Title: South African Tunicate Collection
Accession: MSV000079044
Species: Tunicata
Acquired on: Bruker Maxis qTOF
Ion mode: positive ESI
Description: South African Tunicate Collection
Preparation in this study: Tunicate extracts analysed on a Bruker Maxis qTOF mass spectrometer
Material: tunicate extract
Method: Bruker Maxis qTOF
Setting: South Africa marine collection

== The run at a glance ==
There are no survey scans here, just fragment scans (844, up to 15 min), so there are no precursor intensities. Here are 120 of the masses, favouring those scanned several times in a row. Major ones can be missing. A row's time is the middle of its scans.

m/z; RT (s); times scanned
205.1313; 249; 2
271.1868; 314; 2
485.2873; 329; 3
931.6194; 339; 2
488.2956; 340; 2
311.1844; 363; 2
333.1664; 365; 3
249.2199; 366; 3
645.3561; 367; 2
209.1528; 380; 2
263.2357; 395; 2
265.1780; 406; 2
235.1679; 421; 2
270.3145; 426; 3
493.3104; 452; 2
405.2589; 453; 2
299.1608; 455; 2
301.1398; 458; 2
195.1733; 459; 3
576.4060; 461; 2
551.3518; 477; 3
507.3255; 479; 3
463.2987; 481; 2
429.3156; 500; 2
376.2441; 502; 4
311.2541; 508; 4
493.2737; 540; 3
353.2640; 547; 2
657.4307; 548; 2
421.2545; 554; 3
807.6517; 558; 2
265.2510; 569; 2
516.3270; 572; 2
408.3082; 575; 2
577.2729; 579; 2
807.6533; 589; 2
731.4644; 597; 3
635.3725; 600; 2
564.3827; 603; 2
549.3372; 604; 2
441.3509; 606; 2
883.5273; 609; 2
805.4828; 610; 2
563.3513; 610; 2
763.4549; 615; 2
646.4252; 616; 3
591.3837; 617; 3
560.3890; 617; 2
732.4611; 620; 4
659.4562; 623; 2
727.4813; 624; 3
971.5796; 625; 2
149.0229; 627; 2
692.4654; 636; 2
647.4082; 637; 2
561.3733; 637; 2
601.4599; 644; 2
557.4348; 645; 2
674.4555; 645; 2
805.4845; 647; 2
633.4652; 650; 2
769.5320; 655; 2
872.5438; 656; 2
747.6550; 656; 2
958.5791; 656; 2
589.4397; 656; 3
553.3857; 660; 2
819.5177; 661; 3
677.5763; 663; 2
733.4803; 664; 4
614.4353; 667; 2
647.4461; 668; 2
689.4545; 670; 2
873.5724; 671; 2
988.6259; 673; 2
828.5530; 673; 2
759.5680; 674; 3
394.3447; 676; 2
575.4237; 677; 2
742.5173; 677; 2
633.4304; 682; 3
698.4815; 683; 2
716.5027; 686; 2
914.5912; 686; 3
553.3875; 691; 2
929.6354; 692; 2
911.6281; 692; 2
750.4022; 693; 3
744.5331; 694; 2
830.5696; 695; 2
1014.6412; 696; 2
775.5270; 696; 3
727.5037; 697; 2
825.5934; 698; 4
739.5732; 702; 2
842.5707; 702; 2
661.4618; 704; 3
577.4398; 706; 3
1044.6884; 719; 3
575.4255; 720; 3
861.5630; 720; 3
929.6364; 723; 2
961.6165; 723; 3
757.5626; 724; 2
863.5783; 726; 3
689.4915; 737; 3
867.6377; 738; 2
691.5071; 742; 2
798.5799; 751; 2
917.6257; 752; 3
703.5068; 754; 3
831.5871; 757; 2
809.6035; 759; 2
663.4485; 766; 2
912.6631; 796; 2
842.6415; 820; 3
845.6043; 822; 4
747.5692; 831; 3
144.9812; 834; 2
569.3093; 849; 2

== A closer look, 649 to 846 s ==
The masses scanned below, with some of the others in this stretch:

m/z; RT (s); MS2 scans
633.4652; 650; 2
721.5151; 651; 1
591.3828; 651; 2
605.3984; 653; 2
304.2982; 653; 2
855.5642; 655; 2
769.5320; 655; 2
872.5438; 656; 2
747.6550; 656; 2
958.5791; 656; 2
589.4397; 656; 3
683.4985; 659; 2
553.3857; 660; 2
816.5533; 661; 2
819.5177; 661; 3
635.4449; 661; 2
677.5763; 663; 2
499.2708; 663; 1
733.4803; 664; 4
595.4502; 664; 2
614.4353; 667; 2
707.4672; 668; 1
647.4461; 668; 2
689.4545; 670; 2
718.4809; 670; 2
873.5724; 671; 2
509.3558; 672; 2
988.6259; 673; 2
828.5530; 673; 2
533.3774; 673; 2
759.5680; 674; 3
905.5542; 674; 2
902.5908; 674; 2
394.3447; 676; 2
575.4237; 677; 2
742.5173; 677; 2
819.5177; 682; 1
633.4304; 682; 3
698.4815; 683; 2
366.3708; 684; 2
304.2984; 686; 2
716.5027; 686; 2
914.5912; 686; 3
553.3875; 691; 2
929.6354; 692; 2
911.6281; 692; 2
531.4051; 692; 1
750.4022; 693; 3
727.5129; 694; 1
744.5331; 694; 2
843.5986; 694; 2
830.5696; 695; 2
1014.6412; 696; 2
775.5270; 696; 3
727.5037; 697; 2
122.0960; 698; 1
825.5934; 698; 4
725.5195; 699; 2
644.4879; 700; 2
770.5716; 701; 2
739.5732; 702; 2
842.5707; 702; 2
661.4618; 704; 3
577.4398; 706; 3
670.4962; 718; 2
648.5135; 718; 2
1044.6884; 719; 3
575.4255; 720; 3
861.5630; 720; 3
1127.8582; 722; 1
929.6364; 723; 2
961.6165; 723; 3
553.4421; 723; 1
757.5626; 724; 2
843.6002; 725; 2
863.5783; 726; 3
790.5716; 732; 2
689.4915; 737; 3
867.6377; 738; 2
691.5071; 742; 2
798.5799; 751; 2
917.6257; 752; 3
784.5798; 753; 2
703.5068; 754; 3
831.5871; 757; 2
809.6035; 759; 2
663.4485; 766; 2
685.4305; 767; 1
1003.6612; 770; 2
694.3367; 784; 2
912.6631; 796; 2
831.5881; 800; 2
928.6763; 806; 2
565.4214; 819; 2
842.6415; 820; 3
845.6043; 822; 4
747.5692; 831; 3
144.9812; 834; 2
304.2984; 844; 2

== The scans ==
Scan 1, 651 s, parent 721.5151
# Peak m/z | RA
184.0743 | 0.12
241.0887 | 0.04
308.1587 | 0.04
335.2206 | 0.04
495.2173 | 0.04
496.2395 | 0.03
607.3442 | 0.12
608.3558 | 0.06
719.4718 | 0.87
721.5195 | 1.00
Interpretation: Ion formula probably C40H75NaO7P+. This ion alone may not settle the call.

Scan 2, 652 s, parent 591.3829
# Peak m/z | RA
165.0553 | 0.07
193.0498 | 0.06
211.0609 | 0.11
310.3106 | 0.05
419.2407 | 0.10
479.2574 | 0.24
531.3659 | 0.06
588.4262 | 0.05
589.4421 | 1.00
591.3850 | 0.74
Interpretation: Ion formula probably C32H56NaO8+.

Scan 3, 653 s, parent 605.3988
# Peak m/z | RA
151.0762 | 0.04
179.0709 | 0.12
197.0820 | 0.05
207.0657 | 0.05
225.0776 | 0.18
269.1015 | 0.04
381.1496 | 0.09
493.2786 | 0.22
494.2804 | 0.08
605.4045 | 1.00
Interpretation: Likely formula C33H58O8 ([M+Na]+, ion C33H58NaO8+).
Assigned peaks:
m/z 605.4045 C33H58NaO8+ (precursor)
m/z 493.2786 C25H42NaO8+ (loss of C8H16)
m/z 381.1496 C17H26NaO8+
m/z 225.0776 C11H13O5+
m/z 207.0657 C11H11O4+
m/z 197.0820 C10H13O4+
m/z 179.0709 C10H11O3+
m/z 151.0762 C9H11O2+

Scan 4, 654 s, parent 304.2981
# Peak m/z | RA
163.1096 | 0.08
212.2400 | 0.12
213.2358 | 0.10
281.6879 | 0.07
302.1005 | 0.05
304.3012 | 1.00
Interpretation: Ion formula probably C21H38N+.

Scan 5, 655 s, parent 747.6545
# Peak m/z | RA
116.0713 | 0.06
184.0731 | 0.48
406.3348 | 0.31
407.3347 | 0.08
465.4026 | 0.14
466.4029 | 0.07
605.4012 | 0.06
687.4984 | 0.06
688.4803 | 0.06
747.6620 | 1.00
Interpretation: Fragments with one fitting formula: 116.0713 C5H10NO2+.

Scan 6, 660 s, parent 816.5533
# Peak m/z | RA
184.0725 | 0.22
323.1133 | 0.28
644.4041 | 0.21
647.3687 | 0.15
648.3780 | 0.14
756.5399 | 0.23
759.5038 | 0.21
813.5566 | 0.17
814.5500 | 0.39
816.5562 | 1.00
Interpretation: The ion is best explained as C47H79NO8P+.
Assigned peaks:
m/z 816.5562 C47H79NO8P+ (precursor)
m/z 759.5038 C44H72O8P+ (loss of C3H7N)
m/z 647.3687 C36H56O8P+ (loss of C11H23N)
m/z 644.4041 C37H59NO6P+ (loss of C10H20O2)
m/z 184.0725 C5H15NO4P+

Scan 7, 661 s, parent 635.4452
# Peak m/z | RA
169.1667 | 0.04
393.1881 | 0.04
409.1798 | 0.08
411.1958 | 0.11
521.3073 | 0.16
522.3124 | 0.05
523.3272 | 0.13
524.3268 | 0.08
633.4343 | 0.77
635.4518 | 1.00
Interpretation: Candidate ion formulas, none certain: C44H59O3+ 0.30.

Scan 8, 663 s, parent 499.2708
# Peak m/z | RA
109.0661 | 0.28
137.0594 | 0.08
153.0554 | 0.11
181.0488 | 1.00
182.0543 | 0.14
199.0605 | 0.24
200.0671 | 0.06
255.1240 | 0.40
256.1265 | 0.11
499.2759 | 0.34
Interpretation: Candidate ion formulas, none certain: C29H39O7+ 0.33. Fragments with one fitting formula: 109.0661 C7H9O+.

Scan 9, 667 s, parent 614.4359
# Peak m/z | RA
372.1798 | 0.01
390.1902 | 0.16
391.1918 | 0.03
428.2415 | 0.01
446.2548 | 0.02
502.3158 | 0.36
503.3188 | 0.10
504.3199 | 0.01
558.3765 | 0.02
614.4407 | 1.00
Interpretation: Candidate ion formulas, none certain: C30H65NO9P+ 0.08.

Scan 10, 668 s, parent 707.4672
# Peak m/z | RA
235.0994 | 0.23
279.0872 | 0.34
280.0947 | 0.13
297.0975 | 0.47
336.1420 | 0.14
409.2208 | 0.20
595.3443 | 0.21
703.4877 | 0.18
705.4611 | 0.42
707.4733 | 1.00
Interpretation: No confident match or formula.

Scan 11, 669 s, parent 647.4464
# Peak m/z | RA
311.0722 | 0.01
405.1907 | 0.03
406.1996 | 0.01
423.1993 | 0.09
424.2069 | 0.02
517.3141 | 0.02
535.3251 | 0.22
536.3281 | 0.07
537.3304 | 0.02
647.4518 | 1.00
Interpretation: Ion formula probably C36H64NaO8+.
Assigned peaks:
m/z 647.4518 C36H64NaO8+ (precursor)
m/z 535.3251 C28H48NaO8+ (loss of C8H16)
m/z 517.3141 C28H46NaO7+ (loss of C8H18O)
m/z 423.1993 C20H32NaO8+
m/z 405.1907 C20H30NaO7+

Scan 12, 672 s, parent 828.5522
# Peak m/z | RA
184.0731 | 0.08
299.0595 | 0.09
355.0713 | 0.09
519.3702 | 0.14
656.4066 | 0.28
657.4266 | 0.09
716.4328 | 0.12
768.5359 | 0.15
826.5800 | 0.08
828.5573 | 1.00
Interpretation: Ion formula probably C46H80NNaO8P+. The call may need more than this one scan.
Assigned peaks:
m/z 828.5573 C46H80NNaO8P+ (precursor)
m/z 716.4328 C38H64NNaO8P+ (loss of C8H16)
m/z 656.4066 C36H60NNaO6P+ (loss of C10H20O2)

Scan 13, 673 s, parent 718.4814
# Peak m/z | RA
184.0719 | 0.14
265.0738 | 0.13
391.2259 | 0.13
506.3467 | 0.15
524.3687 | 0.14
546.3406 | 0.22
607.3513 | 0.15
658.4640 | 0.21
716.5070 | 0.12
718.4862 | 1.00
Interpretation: Precursor ion composition C41H69NO7P+; no structure assigned.
Assigned peaks:
m/z 718.4862 C41H69NO7P+ (precursor)
m/z 658.4640 C39H65NO5P+ (loss of C2H4O2)

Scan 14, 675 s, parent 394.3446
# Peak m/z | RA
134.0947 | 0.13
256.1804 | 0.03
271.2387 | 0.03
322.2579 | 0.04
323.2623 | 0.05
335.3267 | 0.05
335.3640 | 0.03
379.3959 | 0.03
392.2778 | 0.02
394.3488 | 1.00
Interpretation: Ion formula probably C28H44N+.

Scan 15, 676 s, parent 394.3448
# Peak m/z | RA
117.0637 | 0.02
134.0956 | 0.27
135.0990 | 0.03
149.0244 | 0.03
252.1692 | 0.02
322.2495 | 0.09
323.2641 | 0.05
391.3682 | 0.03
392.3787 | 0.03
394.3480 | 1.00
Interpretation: Likely DODPA, CC(C)(C)CC(C)(C)c1ccc(Nc2ccc(C(C)(C)CC(C)(C)C)cc2)cc1 (C28H43N, [M+H]+). This scan alone may not settle the call.
Assigned peaks:
m/z 394.3480 C28H44N+ (precursor)
m/z 134.0956 C9H12N+
Possible structures for C28H43N [M+H]+ (probability):
DODPA, CC(C)(C)CC(C)(C)c1ccc(Nc2ccc(C(C)(C)CC(C)(C)C)cc2)cc1 (0.70)
not listed (0.30)

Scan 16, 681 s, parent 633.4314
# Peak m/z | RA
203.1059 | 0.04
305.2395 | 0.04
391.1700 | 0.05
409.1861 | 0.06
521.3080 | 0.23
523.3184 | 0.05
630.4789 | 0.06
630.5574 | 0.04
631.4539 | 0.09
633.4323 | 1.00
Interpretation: Ion formula probably C35H62NaO8+. This scan alone may not settle the call.

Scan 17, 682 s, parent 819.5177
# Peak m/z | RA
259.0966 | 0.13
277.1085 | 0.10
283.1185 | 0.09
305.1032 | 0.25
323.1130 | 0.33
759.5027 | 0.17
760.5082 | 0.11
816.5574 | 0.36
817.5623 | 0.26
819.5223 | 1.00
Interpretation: Likely formula C44H76O12 ([M+Na]+, ion C44H76NaO12+).
Assigned peaks:
m/z 819.5223 C44H76NaO12+ (precursor)
m/z 759.5027 C42H72NaO10+ (loss of C2H4O2)
m/z 305.1032 C16H17O6+
m/z 283.1185 C14H19O6+
m/z 277.1085 C15H17O5+

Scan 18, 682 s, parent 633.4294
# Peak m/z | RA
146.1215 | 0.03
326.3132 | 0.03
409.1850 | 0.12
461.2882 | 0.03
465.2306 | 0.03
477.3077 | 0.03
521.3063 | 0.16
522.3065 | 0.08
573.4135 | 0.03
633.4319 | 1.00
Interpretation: Ion formula probably C35H62NaO8+. This scan alone may not settle the call.
Assigned peaks:
m/z 633.4319 C35H62NaO8+ (precursor)
m/z 573.4135 C33H58NaO6+ (loss of C2H4O2)
m/z 521.3063 C27H46NaO8+ (loss of C8H16)
m/z 461.2882 C25H42NaO6+ (loss of C10H20O2)
m/z 409.1850 C19H30NaO8+

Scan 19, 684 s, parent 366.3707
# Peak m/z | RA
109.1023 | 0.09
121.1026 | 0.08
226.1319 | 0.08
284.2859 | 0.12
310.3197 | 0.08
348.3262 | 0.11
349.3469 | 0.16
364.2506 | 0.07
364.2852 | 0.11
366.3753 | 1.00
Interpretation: Ion formula C24H48NO+; adduct and structure open. This scan alone may not settle the call.

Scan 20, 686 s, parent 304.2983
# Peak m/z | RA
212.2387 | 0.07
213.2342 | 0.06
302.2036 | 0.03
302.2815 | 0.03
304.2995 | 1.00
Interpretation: Ion formula probably C21H38N+.

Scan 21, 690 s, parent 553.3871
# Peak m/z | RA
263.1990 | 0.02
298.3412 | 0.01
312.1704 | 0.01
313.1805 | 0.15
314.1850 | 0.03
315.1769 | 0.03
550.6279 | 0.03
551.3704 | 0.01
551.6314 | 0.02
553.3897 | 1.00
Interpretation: Ion formula probably C30H58NaO5S+.
Assigned peaks:
m/z 553.3897 C30H58NaO5S+ (precursor)
m/z 313.1805 C15H30NaO3S+
Possible structures for C30H58O5S [M+Na]+ (probability):
Didodecyl 3,3'-sulphinylbispropionate, CCCCCCCCCCCCOC(=O)CC[S+]([O-])CCC(=O)OCCCCCCCCCCCC (0.37)
not listed (0.63)

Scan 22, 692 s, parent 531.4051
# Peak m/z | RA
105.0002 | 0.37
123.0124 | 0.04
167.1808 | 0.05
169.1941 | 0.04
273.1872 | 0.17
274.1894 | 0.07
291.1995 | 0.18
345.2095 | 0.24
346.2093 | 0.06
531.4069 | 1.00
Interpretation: [M+H]+ of C30H58O5S; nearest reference CCCCCCCCCCCCOC(=O)CCSCCC(=O)OCCCCCCC(O)CCCCC, or a close isomer. The spectrum does not place double bonds or branches. (Organic acids and derivatives / Carboxylic acids and derivatives).
Assigned peaks:
m/z 531.4069 C30H59O5S+ (precursor)
m/z 345.2095 C18H33O4S+ (loss of C12H26O)
m/z 291.1995 C15H31O3S+
m/z 169.1941 C12H25+
m/z 167.1808 C12H23+
m/z 123.0124 C3H7O3S+
m/z 105.0002 C3H5O2S+

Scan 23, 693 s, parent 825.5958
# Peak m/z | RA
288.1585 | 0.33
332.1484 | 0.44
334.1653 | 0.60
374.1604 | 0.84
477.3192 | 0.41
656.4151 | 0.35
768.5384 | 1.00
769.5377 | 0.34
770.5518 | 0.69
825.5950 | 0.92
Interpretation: Losses from the precursor: C4H8 to 769.5377.

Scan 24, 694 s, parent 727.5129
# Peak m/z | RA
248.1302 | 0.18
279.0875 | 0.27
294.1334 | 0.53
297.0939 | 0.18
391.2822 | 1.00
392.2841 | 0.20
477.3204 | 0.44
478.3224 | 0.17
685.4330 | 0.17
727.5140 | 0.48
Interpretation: Unassigned.

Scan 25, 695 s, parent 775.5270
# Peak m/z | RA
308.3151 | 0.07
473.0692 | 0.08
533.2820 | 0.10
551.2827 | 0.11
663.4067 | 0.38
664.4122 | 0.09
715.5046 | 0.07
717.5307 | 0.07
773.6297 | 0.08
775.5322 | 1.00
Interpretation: Ion formula probably C43H77NaO8P+. This ion alone may not settle the call.

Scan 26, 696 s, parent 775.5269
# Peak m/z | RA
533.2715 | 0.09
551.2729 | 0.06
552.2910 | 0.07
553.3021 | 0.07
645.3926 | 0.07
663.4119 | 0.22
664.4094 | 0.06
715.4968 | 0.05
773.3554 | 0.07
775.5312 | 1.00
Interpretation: Ion formula probably C43H77NaO8P+. This ion alone may not settle the call.

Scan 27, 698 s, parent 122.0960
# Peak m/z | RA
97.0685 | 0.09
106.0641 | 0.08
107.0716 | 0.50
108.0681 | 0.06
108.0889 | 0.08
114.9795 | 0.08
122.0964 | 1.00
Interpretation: Ion formula probably C8H12N+. This scan alone may not settle the call.

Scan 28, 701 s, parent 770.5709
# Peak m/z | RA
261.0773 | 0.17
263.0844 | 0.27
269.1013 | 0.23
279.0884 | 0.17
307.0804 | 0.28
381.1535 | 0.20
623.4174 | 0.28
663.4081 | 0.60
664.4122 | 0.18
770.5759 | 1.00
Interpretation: Ion formula probably C43H81NO8P+.

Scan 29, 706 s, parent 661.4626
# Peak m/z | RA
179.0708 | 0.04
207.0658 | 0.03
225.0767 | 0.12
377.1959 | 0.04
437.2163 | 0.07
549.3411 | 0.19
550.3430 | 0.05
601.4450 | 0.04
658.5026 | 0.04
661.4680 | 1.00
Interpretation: Ion formula probably C37H66NaO8+.
Assigned peaks:
m/z 661.4680 C37H66NaO8+ (precursor)
m/z 601.4450 C35H62NaO6+ (loss of C2H4O2)
m/z 549.3411 C29H50NaO8+ (loss of C8H16)
m/z 437.2163 C21H34NaO8+
m/z 377.1959 C19H30NaO6+
m/z 225.0767 C11H13O5+
m/z 207.0658 C11H11O4+
m/z 179.0708 C10H11O3+

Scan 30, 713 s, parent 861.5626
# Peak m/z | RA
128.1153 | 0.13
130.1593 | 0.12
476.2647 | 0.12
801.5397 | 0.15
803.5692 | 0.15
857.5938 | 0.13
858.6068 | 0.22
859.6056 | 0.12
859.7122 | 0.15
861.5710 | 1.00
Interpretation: Losses from the precursor: C2H4O2 to 801.5397. Fragments with one fitting formula: 130.1593 C8H20N+.

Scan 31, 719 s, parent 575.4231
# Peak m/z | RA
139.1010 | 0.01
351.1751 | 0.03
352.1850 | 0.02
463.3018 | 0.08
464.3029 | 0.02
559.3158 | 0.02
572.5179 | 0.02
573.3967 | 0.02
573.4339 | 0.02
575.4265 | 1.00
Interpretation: Ion formula probably C33H60NaO6+. This scan alone may not settle the call.

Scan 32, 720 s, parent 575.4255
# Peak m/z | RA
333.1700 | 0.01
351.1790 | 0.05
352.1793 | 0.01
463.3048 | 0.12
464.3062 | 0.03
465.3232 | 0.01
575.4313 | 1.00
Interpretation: Likely formula C33H60O6 ([M+Na]+, ion C33H60NaO6+). This scan alone may not settle the call.
Assigned peaks:
m/z 575.4313 C33H60NaO6+ (precursor)
m/z 463.3048 C25H44NaO6+ (loss of C8H16)
m/z 351.1790 C17H28NaO6+
m/z 333.1700 C17H26NaO5+
Possible structures for C33H60O6 [M+Na]+ (probability):
tris(2-ethylhexyl) cyclohexane-1,2,4-tricarboxylate, CCCCC(CC)COC(=O)C1CCC(C(=O)OCC(CC)CCCC)C(C(=O)OCC(CC)CCCC)C1 (0.22)
tris(2-ethylhexyl) cyclohexane-1,3,5-tricarboxylate, CCCCC(CC)COC(=O)C1CC(C(=O)OCC(CC)CCCC)CC(C(=O)OCC(CC)CCCC)C1 (0.07)
tris(2-ethylhexyl) cyclohexane-1,2,3-tricarboxylate, CCCCC(CC)COC(=O)C1CCCC(C(=O)OCC(CC)CCCC)C1C(=O)OCC(CC)CCCC (0.03)
not listed (0.68)

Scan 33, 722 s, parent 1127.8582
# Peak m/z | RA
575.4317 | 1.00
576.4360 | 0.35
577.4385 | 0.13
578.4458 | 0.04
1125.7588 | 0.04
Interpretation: Appears at about the same time as scan 32, and together they fit one molecule, C33H60O6, as [M+Na]+ there and [2M+Na]+ here. So this ion is probably C66H120NaO12+.

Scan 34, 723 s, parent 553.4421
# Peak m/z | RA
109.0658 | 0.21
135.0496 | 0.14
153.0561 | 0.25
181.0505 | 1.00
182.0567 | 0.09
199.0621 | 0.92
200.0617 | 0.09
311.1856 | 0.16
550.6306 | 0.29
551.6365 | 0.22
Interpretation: Comes out with scan 32, and together they fit one molecule, C33H60O6, as [M+Na]+ there and [M+H]+ here. The ion is then C33H61O6+.
Assigned peaks:
m/z 311.1856 C17H27O5+
m/z 199.0621 C9H11O5+
m/z 181.0505 C9H9O4+
m/z 153.0561 C8H9O3+
m/z 109.0658 C7H9O+
Possible structures for C33H60O6 [M+H]+ (probability):
tris(2-ethylhexyl) cyclohexane-1,2,4-tricarboxylate, CCCCC(CC)COC(=O)C1CCC(C(=O)OCC(CC)CCCC)C(C(=O)OCC(CC)CCCC)C1 (0.18)
tris(2-ethylhexyl) cyclohexane-1,2,3-tricarboxylate, CCCCC(CC)COC(=O)C1CCCC(C(=O)OCC(CC)CCCC)C1C(=O)OCC(CC)CCCC (0.13)
trioctyl cyclohexane-1,3,5-tricarboxylate, CCCCCCCCOC(=O)C1CC(C(=O)OCCCCCCCC)CC(C(=O)OCCCCCCCC)C1 (0.06)
tris(2-ethylhexyl) cyclohexane-1,3,5-tricarboxylate, CCCCC(CC)COC(=O)C1CC(C(=O)OCC(CC)CCCC)CC(C(=O)OCC(CC)CCCC)C1 (0.04)
tris(6-methylheptyl) cyclohexane-1,3,5-tricarboxylate, CC(C)CCCCCOC(=O)C1CC(C(=O)OCCCCCC(C)C)CC(C(=O)OCCCCCC(C)C)C1 (0.03)
not listed (0.56)

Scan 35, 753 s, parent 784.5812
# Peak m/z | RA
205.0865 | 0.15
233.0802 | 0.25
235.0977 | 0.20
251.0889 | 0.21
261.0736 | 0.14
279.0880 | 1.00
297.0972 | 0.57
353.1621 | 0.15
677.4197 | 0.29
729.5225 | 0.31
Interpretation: Ion formula probably C44H83NO8P+. This scan alone may not settle the call.

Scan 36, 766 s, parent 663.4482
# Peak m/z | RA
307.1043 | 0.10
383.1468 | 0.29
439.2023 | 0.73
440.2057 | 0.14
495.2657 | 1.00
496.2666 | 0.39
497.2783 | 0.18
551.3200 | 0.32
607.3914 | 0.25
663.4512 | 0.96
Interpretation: Likely Tris(2,4-di-tert-butylphenyl)phosphate, CC(C)(C)c1ccc(OP(=O)(Oc2ccc(C(C)(C)C)cc2C(C)(C)C)Oc2ccc(C(C)(C)C)cc2C(C)(C)C)c(C(C)(C)C)c1 (C42H63O4P, [M+H]+). Likely class: Organic phosphoric acids and derivatives.
Assigned peaks:
m/z 663.4512 C42H64O4P+ (precursor)
m/z 607.3914 C38H56O4P+ (loss of C4H8)
m/z 495.2657 C30H40O4P+ (loss of C12H24)
m/z 439.2023 C26H32O4P+
Possible structures for C42H63O4P [M+H]+ (probability):
Tris(2,4-di-tert-butylphenyl)phosphate, CC(C)(C)c1ccc(OP(=O)(Oc2ccc(C(C)(C)C)cc2C(C)(C)C)Oc2ccc(C(C)(C)C)cc2C(C)(C)C)c(C(C)(C)C)c1 (0.84)
not listed (0.16)

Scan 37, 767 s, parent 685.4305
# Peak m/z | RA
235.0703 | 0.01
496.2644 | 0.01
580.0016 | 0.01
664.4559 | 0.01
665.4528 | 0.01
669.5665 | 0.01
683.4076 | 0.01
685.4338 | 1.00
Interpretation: Elutes with scan 36, and together they fit one molecule, C42H63O4P, as [M+H]+ there and [M+Na]+ here. The ion is then C42H63NaO4P+.

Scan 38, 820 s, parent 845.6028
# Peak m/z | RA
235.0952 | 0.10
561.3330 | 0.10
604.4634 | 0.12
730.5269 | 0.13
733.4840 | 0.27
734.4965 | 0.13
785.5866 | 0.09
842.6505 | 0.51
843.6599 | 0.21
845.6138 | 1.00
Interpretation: Losses from the precursor: C2H4O2 to 785.5866.

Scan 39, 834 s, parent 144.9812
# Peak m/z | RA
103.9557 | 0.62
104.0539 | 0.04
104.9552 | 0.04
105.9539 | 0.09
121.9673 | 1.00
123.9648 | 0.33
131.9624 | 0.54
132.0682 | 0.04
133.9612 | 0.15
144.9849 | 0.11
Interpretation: Reads as inorganic or metal-containing ion.

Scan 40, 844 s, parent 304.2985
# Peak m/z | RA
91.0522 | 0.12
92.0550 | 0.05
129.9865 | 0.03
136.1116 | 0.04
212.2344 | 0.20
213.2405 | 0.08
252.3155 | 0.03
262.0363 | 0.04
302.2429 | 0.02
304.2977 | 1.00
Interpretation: Ion formula probably C21H38N+. This scan alone may not settle the call.

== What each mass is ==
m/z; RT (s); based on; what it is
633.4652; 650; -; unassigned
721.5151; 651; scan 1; tentatively C40H75NaO7P+
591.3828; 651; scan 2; tentatively C32H56NaO8+
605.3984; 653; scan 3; probably C33H58O8 [M+Na]+
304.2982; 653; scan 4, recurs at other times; tentatively C21H38N+ (perhaps background, or a peak's tail)
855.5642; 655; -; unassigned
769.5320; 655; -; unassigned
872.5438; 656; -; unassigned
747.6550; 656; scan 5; unassigned
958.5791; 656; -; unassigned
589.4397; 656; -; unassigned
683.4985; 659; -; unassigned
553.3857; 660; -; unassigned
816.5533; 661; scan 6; C47H79NO8P+
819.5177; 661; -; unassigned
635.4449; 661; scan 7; unassigned
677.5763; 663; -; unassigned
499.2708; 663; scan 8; unassigned
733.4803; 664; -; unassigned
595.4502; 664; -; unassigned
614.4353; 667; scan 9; unassigned
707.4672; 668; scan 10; unassigned
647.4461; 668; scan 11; tentatively C36H64NaO8+
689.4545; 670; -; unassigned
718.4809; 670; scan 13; C41H69NO7P+
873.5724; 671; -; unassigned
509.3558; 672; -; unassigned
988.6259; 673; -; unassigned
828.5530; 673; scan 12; tentatively C46H80NNaO8P+
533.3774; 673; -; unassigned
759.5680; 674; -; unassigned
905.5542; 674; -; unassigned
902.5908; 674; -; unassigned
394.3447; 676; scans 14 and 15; likely DODPA, C28H43N [M+H]+, usually a lab contaminant
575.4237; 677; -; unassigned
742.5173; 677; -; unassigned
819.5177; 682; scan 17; probably C44H76O12 [M+Na]+
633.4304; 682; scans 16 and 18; tentatively C35H62NaO8+
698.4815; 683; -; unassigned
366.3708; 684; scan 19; probably C24H48NO+
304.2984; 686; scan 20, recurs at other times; tentatively C21H38N+ (perhaps background, or a peak's tail)
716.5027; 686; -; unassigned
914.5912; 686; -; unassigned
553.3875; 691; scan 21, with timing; probably [M+Na]+ of the molecule that gives 531.4051 (tentatively CCCCCCCCCCCCOC(=O)CCSCCC(=O)OCCCCCCC(O)CCCCC or an isomer), usually a lab contaminant
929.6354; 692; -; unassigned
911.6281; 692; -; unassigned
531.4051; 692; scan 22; tentatively CCCCCCCCCCCCOC(=O)CCSCCC(=O)OCCCCCCC(O)CCCCC or an isomer, C30H58O5S [M+H]+, usually a lab contaminant
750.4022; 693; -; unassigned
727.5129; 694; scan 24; unassigned
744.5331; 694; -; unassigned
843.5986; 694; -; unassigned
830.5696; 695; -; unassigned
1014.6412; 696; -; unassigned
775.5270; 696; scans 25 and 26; tentatively C43H77NaO8P+
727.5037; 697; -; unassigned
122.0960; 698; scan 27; tentatively C8H12N+
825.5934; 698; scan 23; unassigned
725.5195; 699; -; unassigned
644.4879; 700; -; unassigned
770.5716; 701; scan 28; tentatively C43H81NO8P+
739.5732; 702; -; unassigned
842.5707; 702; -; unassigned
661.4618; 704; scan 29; tentatively C37H66NaO8+
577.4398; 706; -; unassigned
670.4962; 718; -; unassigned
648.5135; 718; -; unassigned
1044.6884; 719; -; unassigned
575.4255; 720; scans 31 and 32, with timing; probably [M+Na]+ of the molecule that gives 553.4421 (C33H60O6)
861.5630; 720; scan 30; unassigned
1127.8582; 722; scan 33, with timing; probably [2M+Na]+ of the molecule that gives 553.4421 (C33H60O6)
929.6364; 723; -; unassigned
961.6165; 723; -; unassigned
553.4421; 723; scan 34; probably C33H60O6 [M+H]+
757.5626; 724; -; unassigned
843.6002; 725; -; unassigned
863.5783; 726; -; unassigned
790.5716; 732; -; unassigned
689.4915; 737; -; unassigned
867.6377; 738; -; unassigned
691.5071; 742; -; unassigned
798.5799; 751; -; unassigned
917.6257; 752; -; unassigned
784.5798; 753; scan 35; tentatively C44H83NO8P+
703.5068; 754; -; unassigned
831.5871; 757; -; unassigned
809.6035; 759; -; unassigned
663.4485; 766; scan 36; likely Tris(2,4-di-tert-butylphenyl)phosphate, C42H63O4P [M+H]+, usually a lab contaminant
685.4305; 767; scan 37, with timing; probably [M+Na]+ of the molecule that gives 663.4485 (likely Tris(2,4-di-tert-butylphenyl)phosphate), usually a lab contaminant
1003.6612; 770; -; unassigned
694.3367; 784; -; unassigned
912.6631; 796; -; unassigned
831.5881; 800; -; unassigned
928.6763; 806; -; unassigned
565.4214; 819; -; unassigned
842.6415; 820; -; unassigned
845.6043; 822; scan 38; unassigned
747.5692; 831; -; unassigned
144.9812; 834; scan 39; probably an inorganic or metal-containing ion
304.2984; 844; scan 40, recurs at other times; tentatively C21H38N+ (perhaps background, or a peak's tail)

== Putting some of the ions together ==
- At 692 s, 2 masses probably come from one molecule, tentatively CCCCCCCCCCCCOC(=O)CCSCCC(=O)OCCCCCCC(O)CCCCC or an isomer (C30H58O5S), usually a lab contaminant: 531.4051 [M+H]+ and 553.3875 [M+Na]+.
- At 723 s, 3 masses probably come from one molecule, C33H60O6: 553.4421 [M+H]+, 575.4255 [M+Na]+ and 1127.8582 [2M+Na]+.
- At 766 s, 2 masses probably come from one molecule, likely Tris(2,4-di-tert-butylphenyl)phosphate (C42H63O4P), usually a lab contaminant: 663.4485 [M+H]+ and 685.4305 [M+Na]+.